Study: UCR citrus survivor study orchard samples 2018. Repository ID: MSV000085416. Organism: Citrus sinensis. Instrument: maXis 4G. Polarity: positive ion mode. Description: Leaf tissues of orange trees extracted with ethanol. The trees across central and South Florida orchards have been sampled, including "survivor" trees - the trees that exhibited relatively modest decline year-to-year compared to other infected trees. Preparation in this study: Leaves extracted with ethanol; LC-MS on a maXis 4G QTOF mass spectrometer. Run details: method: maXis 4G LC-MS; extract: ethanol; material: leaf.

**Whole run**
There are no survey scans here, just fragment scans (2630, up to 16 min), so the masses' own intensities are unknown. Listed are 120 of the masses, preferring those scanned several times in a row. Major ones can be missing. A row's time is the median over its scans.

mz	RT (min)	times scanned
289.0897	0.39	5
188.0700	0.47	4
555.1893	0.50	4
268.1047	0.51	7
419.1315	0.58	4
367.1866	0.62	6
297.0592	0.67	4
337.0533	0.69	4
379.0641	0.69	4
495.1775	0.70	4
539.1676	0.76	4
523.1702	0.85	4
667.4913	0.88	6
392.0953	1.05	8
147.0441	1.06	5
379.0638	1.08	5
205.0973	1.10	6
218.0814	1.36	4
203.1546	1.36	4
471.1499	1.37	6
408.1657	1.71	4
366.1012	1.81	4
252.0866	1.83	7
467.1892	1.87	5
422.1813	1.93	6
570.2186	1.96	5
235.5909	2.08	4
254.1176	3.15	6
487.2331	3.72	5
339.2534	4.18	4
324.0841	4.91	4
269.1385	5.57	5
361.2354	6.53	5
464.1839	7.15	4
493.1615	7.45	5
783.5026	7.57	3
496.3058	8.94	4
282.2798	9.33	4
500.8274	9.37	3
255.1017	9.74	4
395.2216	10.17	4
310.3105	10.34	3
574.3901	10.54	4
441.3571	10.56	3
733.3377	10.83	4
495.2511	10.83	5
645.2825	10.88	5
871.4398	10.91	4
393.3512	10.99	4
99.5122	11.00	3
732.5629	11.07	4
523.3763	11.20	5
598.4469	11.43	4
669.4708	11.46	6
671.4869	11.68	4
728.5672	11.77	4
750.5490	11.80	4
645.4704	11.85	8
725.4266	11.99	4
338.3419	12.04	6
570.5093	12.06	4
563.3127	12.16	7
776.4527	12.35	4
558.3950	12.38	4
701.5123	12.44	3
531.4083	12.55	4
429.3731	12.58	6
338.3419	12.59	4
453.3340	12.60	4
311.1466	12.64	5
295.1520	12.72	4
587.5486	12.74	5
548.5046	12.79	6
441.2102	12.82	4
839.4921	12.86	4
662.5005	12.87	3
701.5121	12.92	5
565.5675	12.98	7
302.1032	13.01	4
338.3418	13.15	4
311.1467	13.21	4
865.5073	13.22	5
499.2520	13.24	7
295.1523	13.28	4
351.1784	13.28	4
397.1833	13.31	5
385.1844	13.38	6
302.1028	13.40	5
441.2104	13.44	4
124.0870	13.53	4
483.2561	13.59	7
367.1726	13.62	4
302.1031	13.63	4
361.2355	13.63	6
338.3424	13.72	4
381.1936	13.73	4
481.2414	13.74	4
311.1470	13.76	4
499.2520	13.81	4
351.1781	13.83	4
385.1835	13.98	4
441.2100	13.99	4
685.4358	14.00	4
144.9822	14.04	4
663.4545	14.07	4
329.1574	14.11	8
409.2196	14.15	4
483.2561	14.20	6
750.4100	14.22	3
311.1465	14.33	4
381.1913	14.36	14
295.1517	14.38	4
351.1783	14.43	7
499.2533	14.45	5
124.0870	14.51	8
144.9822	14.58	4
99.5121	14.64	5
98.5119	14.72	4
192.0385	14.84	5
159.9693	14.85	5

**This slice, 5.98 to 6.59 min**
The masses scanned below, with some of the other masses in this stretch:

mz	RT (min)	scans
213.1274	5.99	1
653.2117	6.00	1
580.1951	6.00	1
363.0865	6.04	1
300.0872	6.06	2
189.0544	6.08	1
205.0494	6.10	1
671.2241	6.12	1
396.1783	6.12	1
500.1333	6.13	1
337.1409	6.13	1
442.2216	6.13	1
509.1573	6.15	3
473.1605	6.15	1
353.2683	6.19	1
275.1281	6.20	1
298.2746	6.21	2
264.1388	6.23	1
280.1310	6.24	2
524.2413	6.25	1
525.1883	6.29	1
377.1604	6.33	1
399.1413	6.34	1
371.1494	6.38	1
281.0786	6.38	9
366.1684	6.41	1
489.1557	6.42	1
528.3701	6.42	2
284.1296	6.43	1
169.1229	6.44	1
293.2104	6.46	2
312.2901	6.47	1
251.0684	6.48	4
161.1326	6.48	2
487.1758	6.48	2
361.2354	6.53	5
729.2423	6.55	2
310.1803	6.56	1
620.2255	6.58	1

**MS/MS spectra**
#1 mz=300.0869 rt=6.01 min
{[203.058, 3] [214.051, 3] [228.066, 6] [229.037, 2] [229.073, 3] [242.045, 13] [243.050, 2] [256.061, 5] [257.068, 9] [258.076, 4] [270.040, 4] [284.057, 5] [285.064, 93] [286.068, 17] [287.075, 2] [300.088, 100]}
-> Composition C16H14NO5+; not identified further.
Peak assignments: 300.088: C16H14NO5+ precursor; 285.064: C15H11NO5+•; 284.057: C15H10NO5+ (loss of CH4); 256.061: C14H10NO4+ (loss of C2H4O); 242.045: C13H8NO4+ (loss of C3H6O); 228.066: C13H10NO3+ (loss of C3H4O2)

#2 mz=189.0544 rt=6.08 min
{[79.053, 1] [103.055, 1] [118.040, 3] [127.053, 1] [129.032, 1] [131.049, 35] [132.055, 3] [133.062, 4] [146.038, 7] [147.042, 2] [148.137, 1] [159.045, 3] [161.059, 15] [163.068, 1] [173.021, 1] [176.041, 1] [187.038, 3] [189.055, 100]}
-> Composition C11H9O3+; not identified further. This scan alone may not settle the call.
Possible structures for C11H10O4 [M+H-H2O]+ (probability): 0.10 8-(hydroxymethyl)-7-methoxy-2H-chromen-2-one, COc1ccc2ccc(=O)oc2c1CO; 0.90 not listed
Peak assignments: 189.055: C11H9O3+ precursor; 161.059: C10H9O2+ (loss of CO); 159.045: C10H7O2+ (loss of CH2O); 131.049: C9H7O+ (loss of C2H2O2)

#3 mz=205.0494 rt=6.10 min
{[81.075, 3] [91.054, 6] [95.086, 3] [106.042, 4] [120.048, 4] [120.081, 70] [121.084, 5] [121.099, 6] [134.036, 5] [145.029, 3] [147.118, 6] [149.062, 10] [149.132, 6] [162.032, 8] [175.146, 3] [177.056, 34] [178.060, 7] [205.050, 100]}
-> Mass differences fit CO to 177.056. Small ions: 91.054 C7H7+.

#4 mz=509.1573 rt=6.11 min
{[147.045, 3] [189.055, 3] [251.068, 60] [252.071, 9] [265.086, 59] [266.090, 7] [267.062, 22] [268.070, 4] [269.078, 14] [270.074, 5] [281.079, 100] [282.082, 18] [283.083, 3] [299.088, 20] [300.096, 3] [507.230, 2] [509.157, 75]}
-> Likely formula C29H26O7 ([M+Na]+, ion C29H26NaO7+). Class: Coumarins and derivatives.
Peak assignments: 509.157: C29H26NaO7+ precursor; 299.088: C15H16NaO5+; 281.079: C15H14NaO4+; 269.078: C14H14NaO4+; 267.062: C14H12NaO4+; 265.086: C17H13O3+; 251.068: C14H12NaO3+

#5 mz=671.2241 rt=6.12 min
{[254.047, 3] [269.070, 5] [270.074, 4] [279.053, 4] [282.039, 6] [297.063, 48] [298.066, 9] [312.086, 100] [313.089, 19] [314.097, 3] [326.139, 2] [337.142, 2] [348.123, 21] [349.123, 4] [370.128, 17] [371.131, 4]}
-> Likely formula C36H34N2O11 ([M+H]+, ion C36H35N2O11+).
Peak assignments: 370.128: C20H20NO6+; 348.123: C21H18NO4+; 312.086: C17H14NO5+; 297.063: C16H11NO5+•; 282.039: C15H8NO5+

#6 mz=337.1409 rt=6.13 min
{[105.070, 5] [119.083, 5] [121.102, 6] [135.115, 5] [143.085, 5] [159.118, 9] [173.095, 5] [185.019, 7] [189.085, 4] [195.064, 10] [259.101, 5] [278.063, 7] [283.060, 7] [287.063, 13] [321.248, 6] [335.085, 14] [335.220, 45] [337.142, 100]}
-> Ion formula probably C19H22NaO4+.

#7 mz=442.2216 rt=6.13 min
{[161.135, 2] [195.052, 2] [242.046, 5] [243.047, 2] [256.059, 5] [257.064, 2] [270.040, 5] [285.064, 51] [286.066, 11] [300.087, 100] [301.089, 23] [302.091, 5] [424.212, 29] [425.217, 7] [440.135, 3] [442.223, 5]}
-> Ion formula probably C25H32NO6+.
Peak assignments: 442.223: C25H32NO6+ precursor; 424.212: C25H30NO5+ (loss of H2O); 300.087: C16H14NO5+; 285.064: C15H11NO5+•; 270.040: C14H8NO5+; 256.059: C14H10NO4+

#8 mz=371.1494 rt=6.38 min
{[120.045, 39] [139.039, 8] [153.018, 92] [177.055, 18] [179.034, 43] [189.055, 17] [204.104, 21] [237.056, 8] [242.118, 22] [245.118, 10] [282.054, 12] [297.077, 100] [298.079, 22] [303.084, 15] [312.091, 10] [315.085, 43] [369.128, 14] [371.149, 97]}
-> Composition C21H23O6+; not identified further.
Peak assignments: 371.149: C21H23O6+ precursor; 315.085: C17H15O6+ (loss of C4H8); 297.077: C17H13O5+ (loss of C4H10O); 245.118: C15H17O3+; 189.055: C11H9O3+; 179.034: C9H7O4+; 177.055: C10H9O3+; 153.018: C7H5O4+; 139.039: C7H7O3+

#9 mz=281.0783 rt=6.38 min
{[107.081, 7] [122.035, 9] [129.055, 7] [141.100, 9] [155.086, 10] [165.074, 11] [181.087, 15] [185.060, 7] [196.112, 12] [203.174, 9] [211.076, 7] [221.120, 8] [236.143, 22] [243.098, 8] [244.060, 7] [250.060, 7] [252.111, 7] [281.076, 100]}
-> Small ions: 155.086 C12H11+, 129.055 C6H9O3+, 122.035 C5H4N3O+, 107.081 C3H11N2O2+.

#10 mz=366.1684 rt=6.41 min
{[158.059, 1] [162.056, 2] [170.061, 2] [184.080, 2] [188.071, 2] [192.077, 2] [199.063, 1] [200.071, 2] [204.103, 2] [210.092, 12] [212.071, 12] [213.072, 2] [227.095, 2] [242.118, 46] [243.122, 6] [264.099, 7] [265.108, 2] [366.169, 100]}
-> Likely formula C20H25NO4 ([M+Na]+, ion C20H25NNaO4+). Class: Quinolines and derivatives.
Peak assignments: 366.169: C20H25NNaO4+ precursor; 264.099: C15H15NNaO2+; 242.118: C15H16NO2+; 212.071: C13H10NO2+; 210.092: C14H12NO+; 188.071: C11H10NO2+; 162.056: C9H8NO2+

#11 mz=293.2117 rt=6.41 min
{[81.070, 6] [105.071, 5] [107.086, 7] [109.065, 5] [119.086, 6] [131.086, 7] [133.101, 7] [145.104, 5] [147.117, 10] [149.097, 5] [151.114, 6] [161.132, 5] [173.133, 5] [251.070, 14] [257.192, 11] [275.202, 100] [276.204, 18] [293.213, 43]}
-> Composition C18H29O3+; not identified further. This scan alone may not settle the call.

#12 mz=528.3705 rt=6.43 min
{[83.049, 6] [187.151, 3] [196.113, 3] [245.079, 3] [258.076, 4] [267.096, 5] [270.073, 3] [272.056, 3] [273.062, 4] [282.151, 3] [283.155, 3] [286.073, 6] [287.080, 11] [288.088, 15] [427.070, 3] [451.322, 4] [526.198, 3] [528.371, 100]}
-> Ion formula probably C32H50NO5+. This scan alone may not settle the call.

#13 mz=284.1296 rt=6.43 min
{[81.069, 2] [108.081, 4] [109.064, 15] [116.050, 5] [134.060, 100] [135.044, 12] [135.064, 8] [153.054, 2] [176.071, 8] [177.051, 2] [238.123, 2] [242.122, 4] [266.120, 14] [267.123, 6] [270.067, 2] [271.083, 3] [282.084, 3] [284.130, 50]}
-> Likely formula C17H17NO3 ([M+H]+, ion C17H18NO3+).
Peak assignments: 284.130: C17H18NO3+ precursor; 176.071: C10H10NO2+; 135.044: C8H7O2+; 134.060: C8H8NO+; 116.050: C8H6N+; 109.064: C7H9O+; 108.081: C7H10N+

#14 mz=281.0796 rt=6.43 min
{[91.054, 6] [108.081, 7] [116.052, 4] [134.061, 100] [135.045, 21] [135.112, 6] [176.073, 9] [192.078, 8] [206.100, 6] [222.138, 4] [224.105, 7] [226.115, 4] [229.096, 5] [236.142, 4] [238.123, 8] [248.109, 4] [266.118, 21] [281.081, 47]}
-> Ion formula probably C15H14NaO4+. This scan alone may not settle the call. Some main peaks are unassigned, so the spectrum may be mixed.

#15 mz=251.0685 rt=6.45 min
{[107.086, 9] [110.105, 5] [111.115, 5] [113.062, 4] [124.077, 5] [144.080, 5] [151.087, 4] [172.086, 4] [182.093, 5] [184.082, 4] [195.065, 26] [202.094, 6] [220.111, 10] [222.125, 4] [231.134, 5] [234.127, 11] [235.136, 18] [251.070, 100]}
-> Small ions: 144.080 C10H10N+.

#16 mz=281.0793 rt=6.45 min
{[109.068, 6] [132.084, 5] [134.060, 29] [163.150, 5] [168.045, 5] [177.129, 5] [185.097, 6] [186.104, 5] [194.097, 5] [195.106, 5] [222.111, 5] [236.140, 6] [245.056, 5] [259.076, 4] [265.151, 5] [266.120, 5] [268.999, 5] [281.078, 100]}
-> Ion formula probably C15H14NaO4+. This scan alone may not settle the call.

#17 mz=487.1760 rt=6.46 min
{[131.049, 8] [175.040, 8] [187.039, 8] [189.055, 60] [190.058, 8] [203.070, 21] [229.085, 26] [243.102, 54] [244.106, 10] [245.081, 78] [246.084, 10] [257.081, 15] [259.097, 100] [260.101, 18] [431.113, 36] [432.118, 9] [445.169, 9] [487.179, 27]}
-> Likely formula C29H26O7 ([M+H]+, ion C29H27O7+).
Peak assignments: 487.179: C29H27O7+ precursor; 431.113: C25H19O7+ (loss of C4H8); 259.097: C15H15O4+; 257.081: C15H13O4+; 245.081: C14H13O4+; 243.102: C15H15O3+; 229.085: C14H13O3+; 203.070: C12H11O3+; 189.055: C11H9O3+; 187.039: C11H7O3+; 131.049: C9H7O+

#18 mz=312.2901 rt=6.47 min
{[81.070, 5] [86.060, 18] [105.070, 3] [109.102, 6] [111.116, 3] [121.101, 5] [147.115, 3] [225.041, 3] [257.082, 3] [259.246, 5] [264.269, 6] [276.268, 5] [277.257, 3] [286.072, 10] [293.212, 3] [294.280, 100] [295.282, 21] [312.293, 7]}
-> Likely formula C19H37NO2 ([M+H]+, ion C19H38NO2+).
Peak assignments: 312.293: C19H38NO2+ precursor; 294.280: C19H36NO+ (loss of H2O); 276.268: C19H34N+ (loss of 2 H2O); 264.269: C18H34N+ (loss of CH4O2); 121.101: C9H13+; 109.102: C8H13+; 86.060: C4H8NO+; 81.070: C6H9+

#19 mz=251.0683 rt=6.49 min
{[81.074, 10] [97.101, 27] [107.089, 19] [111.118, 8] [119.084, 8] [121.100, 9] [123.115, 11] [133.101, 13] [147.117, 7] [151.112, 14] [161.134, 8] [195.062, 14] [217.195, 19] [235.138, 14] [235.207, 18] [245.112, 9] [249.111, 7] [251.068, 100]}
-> Ion formula probably C11H16KO4+.

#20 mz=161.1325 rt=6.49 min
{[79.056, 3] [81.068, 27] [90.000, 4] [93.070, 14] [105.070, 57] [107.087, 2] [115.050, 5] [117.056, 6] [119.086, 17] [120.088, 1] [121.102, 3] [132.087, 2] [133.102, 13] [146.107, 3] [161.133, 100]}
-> Composition C12H17+; not identified further. This scan alone may not settle the call.
Peak assignments: 161.133: C12H17+ precursor; 133.102: C10H13+ (loss of C2H4); 119.086: C9H11+ (loss of C3H6); 105.070: C8H9+ (loss of C4H8); 93.070: C7H9+ (loss of C5H8)

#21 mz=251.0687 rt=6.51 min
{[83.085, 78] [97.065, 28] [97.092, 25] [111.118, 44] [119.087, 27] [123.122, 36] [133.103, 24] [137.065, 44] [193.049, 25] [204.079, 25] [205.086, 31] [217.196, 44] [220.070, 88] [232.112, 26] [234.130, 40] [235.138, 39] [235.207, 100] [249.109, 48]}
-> Small ions: 83.085 C6H11+.

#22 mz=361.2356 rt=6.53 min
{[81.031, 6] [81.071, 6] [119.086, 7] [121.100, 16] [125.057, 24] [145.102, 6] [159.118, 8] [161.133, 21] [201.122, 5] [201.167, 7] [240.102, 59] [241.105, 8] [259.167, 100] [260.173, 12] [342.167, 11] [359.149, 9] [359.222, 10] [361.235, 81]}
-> Ion formula probably C20H34NaO4+. This scan alone may not settle the call.
Peak assignments: 361.235: C20H34NaO4+ precursor; 259.167: C15H24NaO2+; 161.133: C12H17+; 145.102: C11H13+; 125.057: C5H10NaO2+; 121.100: C9H13+; 119.086: C9H11+; 81.031: C3H6NaO+

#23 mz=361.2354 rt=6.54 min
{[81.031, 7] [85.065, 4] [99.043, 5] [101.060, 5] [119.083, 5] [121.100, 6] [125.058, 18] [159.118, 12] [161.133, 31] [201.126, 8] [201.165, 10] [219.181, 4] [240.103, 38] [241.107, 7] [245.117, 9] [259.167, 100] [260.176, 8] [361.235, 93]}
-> Composition C20H34NaO4+; not identified further. This scan alone may not settle the call.
Peak assignments: 361.235: C20H34NaO4+ precursor; 259.167: C15H24NaO2+; 161.133: C12H17+; 159.118: C12H15+; 121.100: C9H13+; 101.060: C5H9O2+; 99.043: C5H7O2+; 81.031: C3H6NaO+

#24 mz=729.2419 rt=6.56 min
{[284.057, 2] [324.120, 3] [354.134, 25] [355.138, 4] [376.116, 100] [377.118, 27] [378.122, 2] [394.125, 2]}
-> Composition C40H38N2NaO10+; not identified further.
Peak assignments: 354.134: C20H20NO5+

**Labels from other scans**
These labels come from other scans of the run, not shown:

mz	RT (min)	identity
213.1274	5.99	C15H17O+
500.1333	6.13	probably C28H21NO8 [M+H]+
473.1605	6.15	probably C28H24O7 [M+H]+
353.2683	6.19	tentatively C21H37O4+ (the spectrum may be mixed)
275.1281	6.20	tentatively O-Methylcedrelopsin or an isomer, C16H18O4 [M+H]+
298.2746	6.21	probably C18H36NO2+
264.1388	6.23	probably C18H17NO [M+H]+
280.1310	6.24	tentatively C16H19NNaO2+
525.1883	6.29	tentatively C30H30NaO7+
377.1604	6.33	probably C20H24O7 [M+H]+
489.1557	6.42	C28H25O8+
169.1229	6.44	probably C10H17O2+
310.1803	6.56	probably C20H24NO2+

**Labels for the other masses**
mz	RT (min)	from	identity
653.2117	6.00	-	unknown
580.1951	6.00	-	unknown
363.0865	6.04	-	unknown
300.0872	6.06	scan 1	C16H14NO5+
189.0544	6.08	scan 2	probably C11H9O3+
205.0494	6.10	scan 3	unknown
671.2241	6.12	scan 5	probably C36H34N2O11 [M+H]+
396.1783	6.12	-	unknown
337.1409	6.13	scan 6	tentatively C19H22NaO4+
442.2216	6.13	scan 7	tentatively C25H32NO6+
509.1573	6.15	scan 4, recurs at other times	probably C29H26O7 [M+Na]+ (perhaps background, or a peak's tail)
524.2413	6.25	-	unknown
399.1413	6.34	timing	probably [M+Na]+ of the molecule that gives 377.1604 (C20H24O7)
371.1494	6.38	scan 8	C21H23O6+
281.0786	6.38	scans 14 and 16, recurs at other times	tentatively C15H14NaO4+ (the spectrum may be mixed) (perhaps background, or a peak's tail)
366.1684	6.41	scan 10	probably C20H25NO4 [M+Na]+
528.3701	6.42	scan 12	tentatively C32H50NO5+
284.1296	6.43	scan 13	probably C17H17NO3 [M+H]+
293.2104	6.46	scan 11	probably C18H29O3+
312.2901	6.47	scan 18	probably C19H37NO2 [M+H]+
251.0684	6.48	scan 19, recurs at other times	tentatively C11H16KO4+ (perhaps background, or a peak's tail)
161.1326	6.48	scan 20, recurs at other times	probably C12H17+ (perhaps background, or a peak's tail)
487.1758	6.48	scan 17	probably C29H26O7 [M+H]+
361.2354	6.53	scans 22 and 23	tentatively C20H34NaO4+
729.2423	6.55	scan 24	C40H38N2NaO10+
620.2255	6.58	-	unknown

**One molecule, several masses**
- At 6.33 min, 2 masses probably come from one molecule, C20H24O7: 377.1604 [M+H]+ and 399.1413 [M+Na]+.